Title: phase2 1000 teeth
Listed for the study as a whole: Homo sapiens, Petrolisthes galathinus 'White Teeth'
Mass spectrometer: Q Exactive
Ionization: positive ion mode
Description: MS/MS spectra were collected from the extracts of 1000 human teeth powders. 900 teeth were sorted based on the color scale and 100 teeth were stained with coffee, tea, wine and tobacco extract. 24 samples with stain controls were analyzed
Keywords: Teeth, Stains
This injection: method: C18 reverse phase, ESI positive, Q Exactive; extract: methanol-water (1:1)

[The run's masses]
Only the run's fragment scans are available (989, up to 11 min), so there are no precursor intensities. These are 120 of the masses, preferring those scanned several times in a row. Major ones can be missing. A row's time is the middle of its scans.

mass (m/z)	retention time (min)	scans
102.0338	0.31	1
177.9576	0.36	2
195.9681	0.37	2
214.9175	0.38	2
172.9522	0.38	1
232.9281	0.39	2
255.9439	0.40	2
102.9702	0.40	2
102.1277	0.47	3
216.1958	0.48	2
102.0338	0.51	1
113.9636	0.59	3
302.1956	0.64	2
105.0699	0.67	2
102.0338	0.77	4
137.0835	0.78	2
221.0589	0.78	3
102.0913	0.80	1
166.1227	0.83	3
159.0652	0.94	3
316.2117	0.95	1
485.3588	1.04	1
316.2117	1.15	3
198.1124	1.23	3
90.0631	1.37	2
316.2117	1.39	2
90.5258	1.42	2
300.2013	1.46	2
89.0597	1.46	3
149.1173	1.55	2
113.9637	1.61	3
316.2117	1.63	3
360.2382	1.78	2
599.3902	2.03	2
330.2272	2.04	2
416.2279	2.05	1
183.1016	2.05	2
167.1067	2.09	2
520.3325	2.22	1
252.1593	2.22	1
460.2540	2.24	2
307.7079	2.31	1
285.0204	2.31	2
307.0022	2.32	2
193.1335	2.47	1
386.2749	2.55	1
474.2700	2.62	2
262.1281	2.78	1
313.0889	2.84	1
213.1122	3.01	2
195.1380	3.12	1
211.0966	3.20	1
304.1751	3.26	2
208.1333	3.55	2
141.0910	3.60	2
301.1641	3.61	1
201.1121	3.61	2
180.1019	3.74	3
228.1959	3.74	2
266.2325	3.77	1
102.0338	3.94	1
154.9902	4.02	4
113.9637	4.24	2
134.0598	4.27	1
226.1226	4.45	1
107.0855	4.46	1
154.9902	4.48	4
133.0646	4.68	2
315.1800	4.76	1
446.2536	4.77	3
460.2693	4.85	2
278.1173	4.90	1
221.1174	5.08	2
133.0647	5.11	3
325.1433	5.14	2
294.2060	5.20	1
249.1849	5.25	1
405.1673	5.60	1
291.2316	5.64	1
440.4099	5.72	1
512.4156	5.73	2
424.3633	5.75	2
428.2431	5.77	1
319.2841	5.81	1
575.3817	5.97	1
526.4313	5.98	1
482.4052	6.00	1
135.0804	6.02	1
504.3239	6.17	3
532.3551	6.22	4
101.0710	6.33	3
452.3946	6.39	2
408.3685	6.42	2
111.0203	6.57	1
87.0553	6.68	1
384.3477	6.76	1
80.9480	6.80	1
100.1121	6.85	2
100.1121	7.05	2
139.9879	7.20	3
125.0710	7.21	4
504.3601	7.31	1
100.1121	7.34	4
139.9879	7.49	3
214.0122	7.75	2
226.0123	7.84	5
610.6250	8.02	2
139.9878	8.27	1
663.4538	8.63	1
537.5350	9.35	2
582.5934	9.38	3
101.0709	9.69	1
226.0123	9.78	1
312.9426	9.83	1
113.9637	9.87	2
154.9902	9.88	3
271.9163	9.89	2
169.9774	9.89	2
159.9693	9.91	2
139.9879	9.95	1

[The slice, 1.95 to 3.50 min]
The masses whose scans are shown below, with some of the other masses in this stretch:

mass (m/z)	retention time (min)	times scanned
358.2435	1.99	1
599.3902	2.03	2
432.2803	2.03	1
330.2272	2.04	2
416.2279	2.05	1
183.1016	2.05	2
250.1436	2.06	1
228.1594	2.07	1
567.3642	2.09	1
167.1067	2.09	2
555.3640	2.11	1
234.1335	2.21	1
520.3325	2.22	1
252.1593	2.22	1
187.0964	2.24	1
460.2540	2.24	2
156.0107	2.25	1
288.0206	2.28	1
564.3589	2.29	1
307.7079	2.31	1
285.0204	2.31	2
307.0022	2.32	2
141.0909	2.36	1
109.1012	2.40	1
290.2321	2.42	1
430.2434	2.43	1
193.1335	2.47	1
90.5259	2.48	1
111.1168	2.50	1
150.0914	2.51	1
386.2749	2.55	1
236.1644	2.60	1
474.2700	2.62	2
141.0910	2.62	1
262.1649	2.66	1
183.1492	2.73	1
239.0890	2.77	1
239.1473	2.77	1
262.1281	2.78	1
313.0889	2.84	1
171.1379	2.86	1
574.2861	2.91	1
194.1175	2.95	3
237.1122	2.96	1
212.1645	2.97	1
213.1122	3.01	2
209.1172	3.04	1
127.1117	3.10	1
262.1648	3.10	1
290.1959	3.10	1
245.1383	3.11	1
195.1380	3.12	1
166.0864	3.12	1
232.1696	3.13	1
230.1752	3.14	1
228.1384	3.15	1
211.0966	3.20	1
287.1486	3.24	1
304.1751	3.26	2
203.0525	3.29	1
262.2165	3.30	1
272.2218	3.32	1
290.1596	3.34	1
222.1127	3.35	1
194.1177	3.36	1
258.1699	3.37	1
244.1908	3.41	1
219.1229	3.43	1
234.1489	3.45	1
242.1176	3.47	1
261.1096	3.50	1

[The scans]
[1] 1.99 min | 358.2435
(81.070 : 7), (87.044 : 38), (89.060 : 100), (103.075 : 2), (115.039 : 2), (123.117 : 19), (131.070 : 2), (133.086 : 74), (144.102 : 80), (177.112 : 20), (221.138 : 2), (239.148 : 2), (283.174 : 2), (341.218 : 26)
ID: Ion formula C15H36NO8+; adduct and structure open. Estimated probability 1.00. Class: Organooxygen compounds.
Assigned peaks: 341.218 = C15H33O8+ (loss of NH3); 177.112 = C8H17O4+; 133.086 = C6H13O3+; 123.117 = C9H15+; 89.060 = C4H9O2+; 87.044 = C4H7O2+; 81.070 = C6H9+

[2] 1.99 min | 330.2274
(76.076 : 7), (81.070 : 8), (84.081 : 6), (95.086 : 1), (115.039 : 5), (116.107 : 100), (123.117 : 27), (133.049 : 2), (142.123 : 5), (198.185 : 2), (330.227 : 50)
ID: Ion C17H32NO5+, likely [M+H]+ of C17H31NO5; structure open. Estimated probability 0.97. Class: Fatty Acyls.
Assigned peaks: 330.227 = precursor; 142.123 = C8H16NO+; 123.117 = C9H15+; 116.107 = C6H14NO+; 115.039 = C5H7O3+; 84.081 = C5H10N+; 81.070 = C6H9+; 76.076 = C3H10NO+
Candidates for C17H31NO5 [M+H]+, with the chance of each: COCCN1C(C)(C)CC(OC(=O)CCCC(=O)O)CC1(C)C (in silico), p=0.09; COCCN1C(C)(C)CC(OC(=O)CCC(=O)OC)CC1(C)C (in silico), p=0.06; none of these, p=0.85

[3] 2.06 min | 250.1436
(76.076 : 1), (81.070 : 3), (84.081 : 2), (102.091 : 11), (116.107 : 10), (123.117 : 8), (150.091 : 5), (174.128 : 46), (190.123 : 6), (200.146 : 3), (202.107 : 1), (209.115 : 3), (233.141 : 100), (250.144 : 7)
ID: Ion formula C14H20NO3+; adduct and structure open. Estimated probability 0.99.
Assigned peaks: 250.144 = precursor; 233.141 = C14H19NO2+•; 190.123 = C12H16NO+ (loss of C2H4O2); 174.128 = C12H16N+ (loss of C2H4O3); 150.091 = C9H12NO+; 123.117 = C9H15+; 116.107 = C6H14NO+; 102.091 = C5H12NO+

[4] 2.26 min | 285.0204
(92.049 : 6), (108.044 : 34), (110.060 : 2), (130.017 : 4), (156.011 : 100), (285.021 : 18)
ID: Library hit: Sulfachloropyridazine; C10H9ClN4O2S; [M+H]+; Nc1ccc(S(=O)(=O)Nc2ccc(Cl)nn2)cc1. No standard was run, so an isomer is possible. (Benzene and substituted derivatives).
Assigned peaks: 285.021 = precursor; 156.011 = C6H6NO2S+; 130.017 = C4H5ClN3+; 110.060 = C6H8NO+; 108.044 = C6H6NO+; 92.049 = C6H6N+

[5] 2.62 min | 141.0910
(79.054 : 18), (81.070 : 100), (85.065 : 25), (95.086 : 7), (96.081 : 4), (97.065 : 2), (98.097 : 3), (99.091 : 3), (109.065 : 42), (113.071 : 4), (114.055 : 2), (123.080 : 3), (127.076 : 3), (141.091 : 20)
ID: Ion formula C8H13O2+; adduct and structure open. Estimated probability 1.00.
Assigned peaks: 141.091 = precursor; 109.065 = C7H9O+ (loss of CH4O); 95.086 = C7H11+ (loss of CH2O2); 85.065 = C5H9O+ (loss of C3H4O); 81.070 = C6H9+ (loss of C2H4O2); 79.054 = C6H7+ (loss of C2H6O2)

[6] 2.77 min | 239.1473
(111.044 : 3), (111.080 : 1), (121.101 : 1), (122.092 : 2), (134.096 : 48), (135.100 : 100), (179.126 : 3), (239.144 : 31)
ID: Best ion formula, uncertain: C13H20NO3+. What was isolated is the M+1 isotope of that ion.

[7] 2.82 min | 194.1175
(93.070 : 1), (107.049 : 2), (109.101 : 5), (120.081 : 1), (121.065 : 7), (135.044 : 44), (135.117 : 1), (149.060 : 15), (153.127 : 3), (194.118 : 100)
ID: Ion formula C11H16NO2+; adduct and structure open. Estimated probability 0.99.
Assigned peaks: 194.118 = precursor; 149.060 = C9H9O2+ (loss of C2H7N); 135.044 = C8H7O2+ (loss of C3H9N); 121.065 = C8H9O+ (loss of C3H7NO); 109.101 = C8H13+ (loss of C3H3NO2); 107.049 = C7H7O+ (loss of C4H9NO)

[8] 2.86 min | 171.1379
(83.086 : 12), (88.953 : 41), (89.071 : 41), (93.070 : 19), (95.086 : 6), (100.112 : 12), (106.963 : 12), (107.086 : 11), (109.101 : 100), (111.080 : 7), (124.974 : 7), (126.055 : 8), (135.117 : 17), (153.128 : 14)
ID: Ion C10H19O2+, likely [M+H]+ of C10H18O2; structure open. Estimated probability 0.95. Class: Lactones.
Assigned peaks: 153.128 = C10H17O+ (loss of H2O); 135.117 = C10H15+ (loss of 2 H2O); 111.080 = C7H11O+ (loss of C3H8O); 109.101 = C8H13+ (loss of C2H6O2); 107.086 = C8H11+; 95.086 = C7H11+ (loss of C3H8O2); 93.070 = C7H9+; 83.086 = C6H11+ (loss of C4H8O2)

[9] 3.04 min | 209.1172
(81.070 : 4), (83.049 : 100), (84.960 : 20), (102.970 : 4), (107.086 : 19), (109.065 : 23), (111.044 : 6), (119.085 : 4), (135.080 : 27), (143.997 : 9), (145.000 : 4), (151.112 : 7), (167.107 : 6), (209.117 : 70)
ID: Ion formula C12H17O3+; adduct and structure open. Estimated probability 0.97.
Assigned peaks: 209.117 = precursor; 167.107 = C10H15O2+ (loss of C2H2O); 151.112 = C10H15O+ (loss of C2H2O2); 135.080 = C9H11O+ (loss of C3H6O2); 119.085 = C9H11+ (loss of C3H6O3); 111.044 = C6H7O2+ (loss of C6H10O); 109.065 = C7H9O+; 107.086 = C8H11+; 83.049 = C5H7O+

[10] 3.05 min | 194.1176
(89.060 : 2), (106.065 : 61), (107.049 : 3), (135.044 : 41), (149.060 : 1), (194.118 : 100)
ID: Ion C11H16NO2+, likely [M+H]+ of C11H15NO2; structure open. Estimated probability 0.96.
Assigned peaks: 194.118 = precursor; 135.044 = C8H7O2+ (loss of C3H9N); 107.049 = C7H7O+ (loss of C4H9NO); 106.065 = C7H8N+ (loss of C4H8O2)
Candidates for C11H15NO2 [M+H]+, with the chance of each: 2-phenyl-2-(propylamino)acetic acid, CCCNC(C(=O)O)c1ccccc1, p=0.42; none of these, p=0.58

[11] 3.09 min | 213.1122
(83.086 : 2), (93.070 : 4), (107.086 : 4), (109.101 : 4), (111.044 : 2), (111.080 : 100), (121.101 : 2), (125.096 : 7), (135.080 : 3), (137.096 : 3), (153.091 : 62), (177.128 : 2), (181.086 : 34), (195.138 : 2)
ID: Ion formula C11H17O4+; adduct and structure open. Estimated probability 1.00.
Assigned peaks: 181.086 = C10H13O3+ (loss of CH4O); 153.091 = C9H13O2+ (loss of C2H4O2); 125.096 = C8H13O+ (loss of C3H4O3); 111.080 = C7H11O+; 109.101 = C8H13+; 107.086 = C8H11+; 93.070 = C7H9+

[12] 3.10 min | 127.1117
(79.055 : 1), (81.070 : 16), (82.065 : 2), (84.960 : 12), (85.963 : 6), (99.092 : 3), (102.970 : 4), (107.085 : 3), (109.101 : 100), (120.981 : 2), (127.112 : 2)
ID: Ion formula C8H15O+; adduct and structure open. Estimated probability 0.99.
Assigned peaks: 127.112 = precursor; 109.101 = C8H13+ (loss of H2O); 81.070 = C6H9+ (loss of C2H6O)

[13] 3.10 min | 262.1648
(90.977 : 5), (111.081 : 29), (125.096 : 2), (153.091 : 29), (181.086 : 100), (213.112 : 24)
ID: Ion formula C12H24NO5+; adduct and structure open. Estimated probability 1.00.
Assigned peaks: 213.112 = C11H17O4+; 181.086 = C10H13O3+; 153.091 = C9H13O2+; 111.081 = C7H11O+

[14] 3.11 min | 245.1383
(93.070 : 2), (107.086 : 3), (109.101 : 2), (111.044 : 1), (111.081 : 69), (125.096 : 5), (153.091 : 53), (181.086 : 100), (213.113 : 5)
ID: Ion C12H21O5+, likely [M+H]+ of C12H20O5; structure open. Estimated probability 0.92.
Assigned peaks: 213.113 = C11H17O4+ (loss of CH4O); 181.086 = C10H13O3+; 153.091 = C9H13O2+ (loss of C3H8O3); 125.096 = C8H13O+; 111.081 = C7H11O+

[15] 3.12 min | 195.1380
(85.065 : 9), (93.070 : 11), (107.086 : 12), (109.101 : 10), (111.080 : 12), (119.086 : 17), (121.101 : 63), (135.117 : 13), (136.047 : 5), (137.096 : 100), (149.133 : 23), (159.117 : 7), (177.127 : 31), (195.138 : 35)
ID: Ion formula C12H19O2+; adduct and structure open. Estimated probability 1.00.
Assigned peaks: 195.138 = precursor; 177.127 = C12H17O+ (loss of H2O); 159.117 = C12H15+ (loss of 2 H2O); 149.133 = C11H17+ (loss of CH2O2); 137.096 = C9H13O+ (loss of C3H6O); 135.117 = C10H15+ (loss of C2H4O2); 121.101 = C9H13+ (loss of C3H6O2); 119.086 = C9H11+ (loss of C3H8O2); 111.080 = C7H11O+ (loss of C5H8O); 109.101 = C8H13+ (loss of C4H6O2); 107.086 = C8H11+ (loss of C4H8O2); 93.070 = C7H9+; 85.065 = C5H9O+

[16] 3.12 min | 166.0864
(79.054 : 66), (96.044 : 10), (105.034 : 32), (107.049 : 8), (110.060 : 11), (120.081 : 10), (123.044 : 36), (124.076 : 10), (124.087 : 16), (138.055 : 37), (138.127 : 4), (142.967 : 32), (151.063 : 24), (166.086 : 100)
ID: Ion C9H12NO2+, likely [M+H]+ of C9H11NO2; structure open. Estimated probability 0.74.
Assigned peaks: 166.086 = precursor; 151.063 = C8H9NO2+•; 138.055 = C7H8NO2+ (loss of C2H4); 124.076 = C7H10NO+ (loss of C2H2O); 123.044 = C7H7O2+ (loss of C2H5N); 120.081 = C8H10N+ (loss of CH2O2); 110.060 = C6H8NO+ (loss of C3H4O); 107.049 = C7H7O+ (loss of C2H5NO); 105.034 = C7H5O+ (loss of C2H7NO); 96.044 = C5H6NO+ (loss of C4H6O); 79.054 = C6H7+ (loss of C3H5NO2)

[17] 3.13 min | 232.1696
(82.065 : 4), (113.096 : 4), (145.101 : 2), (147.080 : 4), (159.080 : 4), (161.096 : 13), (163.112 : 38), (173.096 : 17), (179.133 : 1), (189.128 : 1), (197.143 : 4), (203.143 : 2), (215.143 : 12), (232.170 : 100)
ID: Ion formula C15H22NO+; adduct and structure open. Estimated probability 0.95.
Assigned peaks: 232.170 = precursor; 215.143 = C15H19O+ (loss of NH3); 203.143 = C14H19O+ (loss of CH3N); 173.096 = C12H13O+ (loss of C3H9N); 163.112 = C11H15O+ (loss of C4H7N); 161.096 = C11H13O+ (loss of C4H9N); 159.080 = C11H11O+ (loss of C4H11N); 147.080 = C10H11O+ (loss of C5H11N); 145.101 = C11H13+ (loss of C4H9NO); 113.096 = C7H13O+; 82.065 = C5H8N+

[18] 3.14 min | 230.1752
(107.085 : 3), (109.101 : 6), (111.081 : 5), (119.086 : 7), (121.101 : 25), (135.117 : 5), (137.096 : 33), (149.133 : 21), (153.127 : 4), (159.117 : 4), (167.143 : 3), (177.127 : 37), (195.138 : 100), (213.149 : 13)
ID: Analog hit: 2-((1S)-1-Hydroxypentyl)-4-methoxy-2,3-dihydropyran-6-one | CCCCC(O)C1CC(OC)=CC(=O)O1 | [M+NH4]+ | delta -1.9793 | +CH2 -O. Ion C12H24NO3+, neutral C12H20O3. The scaffold is a hypothesis.
Assigned peaks: 213.149 = C12H21O3+ (loss of NH3); 195.138 = C12H19O2+ (loss of H2O + NH3); 177.127 = C12H17O+ (loss of 2 H2O + NH3); 167.143 = C11H19O+ (loss of CH5NO2); 153.127 = C10H17O+ (loss of C2H7NO2); 149.133 = C11H17+; 137.096 = C9H13O+; 135.117 = C10H15+; 121.101 = C9H13+; 119.086 = C9H11+; 111.081 = C7H11O+; 109.101 = C8H13+; 107.085 = C8H11+

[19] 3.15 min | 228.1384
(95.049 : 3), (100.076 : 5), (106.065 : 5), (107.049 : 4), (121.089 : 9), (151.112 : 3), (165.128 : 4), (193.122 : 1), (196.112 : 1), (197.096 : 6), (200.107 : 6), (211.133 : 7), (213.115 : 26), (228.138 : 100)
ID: Ion formula C15H18NO+; adduct and structure open. Estimated probability 1.00.
Assigned peaks: 228.138 = precursor; 213.115 = C14H15NO+•; 200.107 = C13H14NO+ (loss of C2H4); 197.096 = C14H13O+ (loss of CH5N); 196.112 = C14H14N+ (loss of CH4O); 151.112 = C10H15O+ (loss of C5H3N); 121.089 = C8H11N+•; 107.049 = C7H7O+; 106.065 = C7H8N+; 100.076 = C5H10NO+; 95.049 = C6H7O+

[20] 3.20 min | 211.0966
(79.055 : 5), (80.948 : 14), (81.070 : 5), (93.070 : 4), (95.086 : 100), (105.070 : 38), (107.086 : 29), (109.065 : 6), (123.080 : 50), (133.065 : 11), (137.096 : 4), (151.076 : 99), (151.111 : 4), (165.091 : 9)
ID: Ion formula C11H15O4+; adduct and structure open. Estimated probability 1.00.
Assigned peaks: 165.091 = C10H13O2+ (loss of CH2O2); 151.076 = C9H11O2+ (loss of C2H4O2); 133.065 = C9H9O+ (loss of C2H6O3); 123.080 = C8H11O+ (loss of C3H4O3); 109.065 = C7H9O+; 107.086 = C8H11+; 105.070 = C8H9+; 95.086 = C7H11+; 81.070 = C6H9+; 79.055 = C6H7+

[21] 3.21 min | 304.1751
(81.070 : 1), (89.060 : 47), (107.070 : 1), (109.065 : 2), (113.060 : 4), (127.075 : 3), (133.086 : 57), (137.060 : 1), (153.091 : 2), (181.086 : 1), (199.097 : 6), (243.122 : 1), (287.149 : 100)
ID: Ion C14H26NO6+, likely [M+NH4]+ of C14H22O6; structure open. Estimated probability 0.90.
Assigned peaks: 287.149 = C14H23O6+ (loss of NH3); 199.097 = C10H15O4+; 133.086 = C6H13O3+; 89.060 = C4H9O2+

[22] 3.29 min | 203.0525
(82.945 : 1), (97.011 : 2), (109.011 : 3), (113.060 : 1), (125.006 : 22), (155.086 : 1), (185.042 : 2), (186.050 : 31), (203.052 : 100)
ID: [M+H]+ of Diphenylsulfoxide (C12H10OS); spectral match. O=S(c1ccccc1)c1ccccc1. (Benzenoids > Benzene and substituted derivatives).
Assigned peaks: 203.052 = precursor; 186.050 = C12H10S+•; 185.042 = C12H9S+ (loss of H2O); 155.086 = C12H11+ (loss of OS); 125.006 = C6H5OS+ (loss of C6H6); 109.011 = C6H5S+ (loss of C6H6O); 97.011 = C5H5S+

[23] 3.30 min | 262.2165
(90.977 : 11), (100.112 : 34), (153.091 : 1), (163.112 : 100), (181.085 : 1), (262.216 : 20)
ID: Ion C17H28NO+, likely [M+H]+ of C17H27NO; structure open. Estimated probability 0.99.
Assigned peaks: 262.216 = precursor; 163.112 = C11H15O+ (loss of C6H13N); 100.112 = C6H14N+
Candidates for C17H27NO [M+H]+, with the chance of each: 4-tert-butyl-2-[(cyclohexylamino)methyl]phenol, CC(C)(C)c1ccc(O)c(CNC2CCCCC2)c1, p=0.39; Cc1cc(CNC2CCCCC2)c(O)c(C(C)C)c1 (in silico), p=0.04; none of these, p=0.57

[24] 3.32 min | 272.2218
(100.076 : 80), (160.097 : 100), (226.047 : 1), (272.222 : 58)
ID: Ion C15H30NO3+, likely [M+H]+ of C15H29NO3; structure open. Estimated probability 0.98.
Assigned peaks: 272.222 = precursor; 160.097 = C7H14NO3+; 100.076 = C5H10NO+
Candidates for C15H29NO3 [M+H]+, with the chance of each: CCCCCCC(C)OC(=O)CCN1CCOCC1 (in silico), p=0.11; none of these, p=0.89

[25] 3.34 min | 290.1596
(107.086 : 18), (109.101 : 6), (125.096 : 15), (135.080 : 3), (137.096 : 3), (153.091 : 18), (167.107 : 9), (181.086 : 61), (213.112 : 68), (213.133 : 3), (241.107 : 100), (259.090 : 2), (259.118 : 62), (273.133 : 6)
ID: Ion formula C13H24NO6+; adduct and structure open. Estimated probability 1.00.
Assigned peaks: 273.133 = C13H21O6+ (loss of NH3); 259.118 = C12H19O6+ (loss of CH5N); 241.107 = C12H17O5+; 213.112 = C11H17O4+ (loss of C2H7NO2); 181.086 = C10H13O3+; 167.107 = C10H15O2+; 153.091 = C9H13O2+; 125.096 = C8H13O+; 109.101 = C8H13+; 107.086 = C8H11+

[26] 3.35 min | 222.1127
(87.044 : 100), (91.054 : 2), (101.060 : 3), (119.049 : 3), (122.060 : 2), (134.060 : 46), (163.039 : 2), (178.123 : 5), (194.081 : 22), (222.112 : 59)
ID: Ion formula C12H16NO3+; adduct and structure open. Estimated probability 0.99.
Assigned peaks: 222.112 = precursor; 194.081 = C10H12NO3+ (loss of C2H4); 178.123 = C11H16NO+ (loss of CO2); 134.060 = C8H8NO+ (loss of C4H8O2); 87.044 = C4H7O2+

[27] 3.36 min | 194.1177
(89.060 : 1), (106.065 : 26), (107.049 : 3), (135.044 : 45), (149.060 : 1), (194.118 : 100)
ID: Ion C11H16NO2+, likely [M+H]+ of C11H15NO2; structure open. Estimated probability 0.90.
Assigned peaks: 194.118 = precursor; 135.044 = C8H7O2+ (loss of C3H9N); 107.049 = C7H7O+ (loss of C4H9NO); 106.065 = C7H8N+ (loss of C4H8O2)
Candidates for C11H15NO2 [M+H]+, with the chance of each: 2-phenyl-2-(propylamino)acetic acid, CCCNC(C(=O)O)c1ccccc1, p=0.28; none of these, p=0.72

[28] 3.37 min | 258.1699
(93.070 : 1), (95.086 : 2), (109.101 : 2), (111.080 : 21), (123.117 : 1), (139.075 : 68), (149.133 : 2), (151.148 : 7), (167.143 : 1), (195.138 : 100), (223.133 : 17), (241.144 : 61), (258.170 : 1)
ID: Ion formula C13H24NO4+; adduct and structure open. Estimated probability 1.00.
Assigned peaks: 258.170 = precursor; 241.144 = C13H21O4+ (loss of NH3); 223.133 = C13H19O3+ (loss of H2O + NH3); 195.138 = C12H19O2+ (loss of CH5NO2); 151.148 = C11H19+; 139.075 = C8H11O2+; 111.080 = C7H11O+

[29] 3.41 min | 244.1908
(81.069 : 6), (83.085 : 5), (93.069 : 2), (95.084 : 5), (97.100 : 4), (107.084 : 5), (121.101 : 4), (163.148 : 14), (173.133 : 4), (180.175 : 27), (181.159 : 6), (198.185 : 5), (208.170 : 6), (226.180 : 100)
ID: Ion C13H26NO3+, likely [M+H]+ of C13H25NO3; structure open. Estimated probability 0.99. Class: Fatty Acyls.
Assigned peaks: 226.180 = C13H24NO2+ (loss of H2O); 208.170 = C13H22NO+ (loss of 2 H2O); 198.185 = C12H24NO+ (loss of CH2O2); 181.159 = C12H21O+ (loss of CH5NO2); 180.175 = C12H22N+ (loss of CH2O2 + H2O); 173.133 = C13H17+; 163.148 = C12H19+; 121.101 = C9H13+; 81.069 = C6H9+
Candidates for C13H25NO3 [M+H]+, with the chance of each: 13-amino-13-oxotridecanoic acid, NC(=O)CCCCCCCCCCCC(=O)O (in silico), p=0.21; none of these, p=0.79

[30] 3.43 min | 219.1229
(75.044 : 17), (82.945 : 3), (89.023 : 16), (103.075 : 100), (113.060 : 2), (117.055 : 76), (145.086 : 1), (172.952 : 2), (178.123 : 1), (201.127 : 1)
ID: Ion C10H19O5+, likely [M+H]+ of C10H18O5; structure open. Estimated probability 0.96.
Assigned peaks: 117.055 = C5H9O3+; 103.075 = C5H11O2+; 89.023 = C3H5O3+; 75.044 = C3H7O2+
Candidates for C10H18O5 [M+H]+, with the chance of each: diethyl 2-ethoxy-2-methylpropanedioate, CCOC(=O)C(C)(OCC)C(=O)OCC, p=0.08; ethyl 4,4-diethoxy-2-oxobutanoate, CCOC(=O)C(=O)CC(OCC)OCC, p=0.07; ethyl 4,4-diethoxy-3-oxobutanoate, CCOC(=O)CC(=O)C(OCC)OCC, p=0.04; none of these, p=0.81

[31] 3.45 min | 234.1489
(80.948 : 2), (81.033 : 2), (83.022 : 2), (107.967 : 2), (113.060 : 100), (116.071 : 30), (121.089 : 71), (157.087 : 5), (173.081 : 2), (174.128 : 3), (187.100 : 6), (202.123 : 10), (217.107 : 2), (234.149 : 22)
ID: Ion formula C14H20NO2+; adduct and structure open. Estimated probability 1.00. Class: Benzene and substituted derivatives.
Assigned peaks: 234.149 = precursor; 202.123 = C13H16NO+ (loss of CH4O); 121.089 = C8H11N+•; 116.071 = C5H10NO2+; 113.060 = C6H9O2+

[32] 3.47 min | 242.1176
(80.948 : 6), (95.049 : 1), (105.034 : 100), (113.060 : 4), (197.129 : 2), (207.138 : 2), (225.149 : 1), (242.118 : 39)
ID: Ion formula C15H16NO2+; adduct and structure open. Estimated probability 0.99.
Assigned peaks: 242.118 = precursor; 105.034 = C7H5O+

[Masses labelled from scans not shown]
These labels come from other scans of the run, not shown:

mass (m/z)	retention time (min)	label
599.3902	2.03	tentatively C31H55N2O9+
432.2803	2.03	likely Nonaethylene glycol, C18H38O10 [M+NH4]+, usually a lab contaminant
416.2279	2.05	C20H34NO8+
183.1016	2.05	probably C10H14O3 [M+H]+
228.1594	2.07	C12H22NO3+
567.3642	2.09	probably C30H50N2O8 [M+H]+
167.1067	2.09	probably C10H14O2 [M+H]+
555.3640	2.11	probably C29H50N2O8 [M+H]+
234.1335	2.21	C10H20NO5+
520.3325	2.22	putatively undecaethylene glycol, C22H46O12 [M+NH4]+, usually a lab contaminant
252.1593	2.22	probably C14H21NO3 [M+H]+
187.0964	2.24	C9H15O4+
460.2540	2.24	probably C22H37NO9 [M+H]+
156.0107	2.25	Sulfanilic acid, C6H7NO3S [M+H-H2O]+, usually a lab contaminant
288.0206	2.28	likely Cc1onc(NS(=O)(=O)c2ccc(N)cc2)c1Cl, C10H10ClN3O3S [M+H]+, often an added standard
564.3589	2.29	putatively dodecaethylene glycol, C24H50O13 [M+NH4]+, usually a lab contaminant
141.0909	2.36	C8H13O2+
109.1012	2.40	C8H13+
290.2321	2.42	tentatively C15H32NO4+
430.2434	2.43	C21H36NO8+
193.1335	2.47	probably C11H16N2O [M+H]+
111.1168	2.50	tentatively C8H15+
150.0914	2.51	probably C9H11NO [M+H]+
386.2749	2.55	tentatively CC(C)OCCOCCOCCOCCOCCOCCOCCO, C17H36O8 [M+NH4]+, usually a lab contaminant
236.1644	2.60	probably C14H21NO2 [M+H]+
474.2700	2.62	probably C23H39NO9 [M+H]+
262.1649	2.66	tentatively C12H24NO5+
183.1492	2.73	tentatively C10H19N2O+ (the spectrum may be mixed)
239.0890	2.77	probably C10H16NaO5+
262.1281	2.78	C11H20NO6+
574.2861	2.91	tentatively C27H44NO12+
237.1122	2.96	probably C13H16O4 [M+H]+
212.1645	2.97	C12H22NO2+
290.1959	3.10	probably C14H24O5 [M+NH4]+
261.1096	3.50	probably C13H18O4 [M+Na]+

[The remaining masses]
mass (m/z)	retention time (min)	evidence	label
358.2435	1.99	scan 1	C15H36NO8+
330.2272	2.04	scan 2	probably C17H31NO5 [M+H]+
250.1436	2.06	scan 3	C14H20NO3+
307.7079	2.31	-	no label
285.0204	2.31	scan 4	putatively Sulfachloropyridazine, C10H9ClN4O2S [M+H]+, often an added standard
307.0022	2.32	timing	probably [M+Na]+ of the molecule that gives 285.0204 (putatively Sulfachloropyridazine), often an added standard
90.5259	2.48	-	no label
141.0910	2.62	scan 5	C8H13O2+
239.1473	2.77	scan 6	perhaps an isotope peak of C13H20NO3+
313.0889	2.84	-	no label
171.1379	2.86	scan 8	probably C10H18O2 [M+H]+
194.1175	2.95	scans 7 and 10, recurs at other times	probably C11H15NO2 [M+H]+ (perhaps background, or a peak's tail)
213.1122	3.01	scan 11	C11H17O4+
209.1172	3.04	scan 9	C12H17O3+
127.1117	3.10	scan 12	C8H15O+
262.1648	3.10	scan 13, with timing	probably [M+NH4]+ of the molecule that gives 245.1383 (C12H20O5)
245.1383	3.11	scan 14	probably C12H20O5 [M+H]+
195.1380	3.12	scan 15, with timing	probably [M+H-H2O]+ of the molecule that gives 230.1752 (C12H20O3)
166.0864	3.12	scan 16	probably C9H11NO2 [M+H]+
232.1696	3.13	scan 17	C15H22NO+
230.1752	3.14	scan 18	probably C12H20O3 [M+NH4]+
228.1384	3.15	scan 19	C15H18NO+
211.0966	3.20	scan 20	C11H15O4+
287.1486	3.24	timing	probably [M+H]+ of the molecule that gives 304.1751 (C14H22O6)
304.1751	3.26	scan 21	probably C14H22O6 [M+NH4]+
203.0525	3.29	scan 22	putatively Diphenylsulfoxide, C12H10OS [M+H]+, usually a lab contaminant
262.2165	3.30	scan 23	probably C17H27NO [M+H]+
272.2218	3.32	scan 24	probably C15H29NO3 [M+H]+
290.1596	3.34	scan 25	C13H24NO6+
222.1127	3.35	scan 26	C12H16NO3+
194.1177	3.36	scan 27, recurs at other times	probably C11H15NO2 [M+H]+ (perhaps background, or a peak's tail)
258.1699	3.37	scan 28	C13H24NO4+
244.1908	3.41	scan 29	probably C13H25NO3 [M+H]+
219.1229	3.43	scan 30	probably C10H18O5 [M+H]+
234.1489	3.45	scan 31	C14H20NO2+
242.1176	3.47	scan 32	C15H16NO2+

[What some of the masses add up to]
- At 2.31 min, 2 masses probably come from one molecule, putatively Sulfachloropyridazine (C10H9ClN4O2S), often an added standard: 285.0204 [M+H]+ and 307.0022 [M+Na]+.
- At 3.11 min, 2 masses probably come from one molecule, C12H20O5: 245.1383 [M+H]+ and 262.1648 [M+NH4]+.
- At 3.14 min, 2 masses probably come from one molecule, C12H20O3: 230.1752 [M+NH4]+ and 195.1380 [M+H-H2O]+.
- At 3.26 min, 2 masses probably come from one molecule, C14H22O6: 304.1751 [M+NH4]+ and 287.1486 [M+H]+.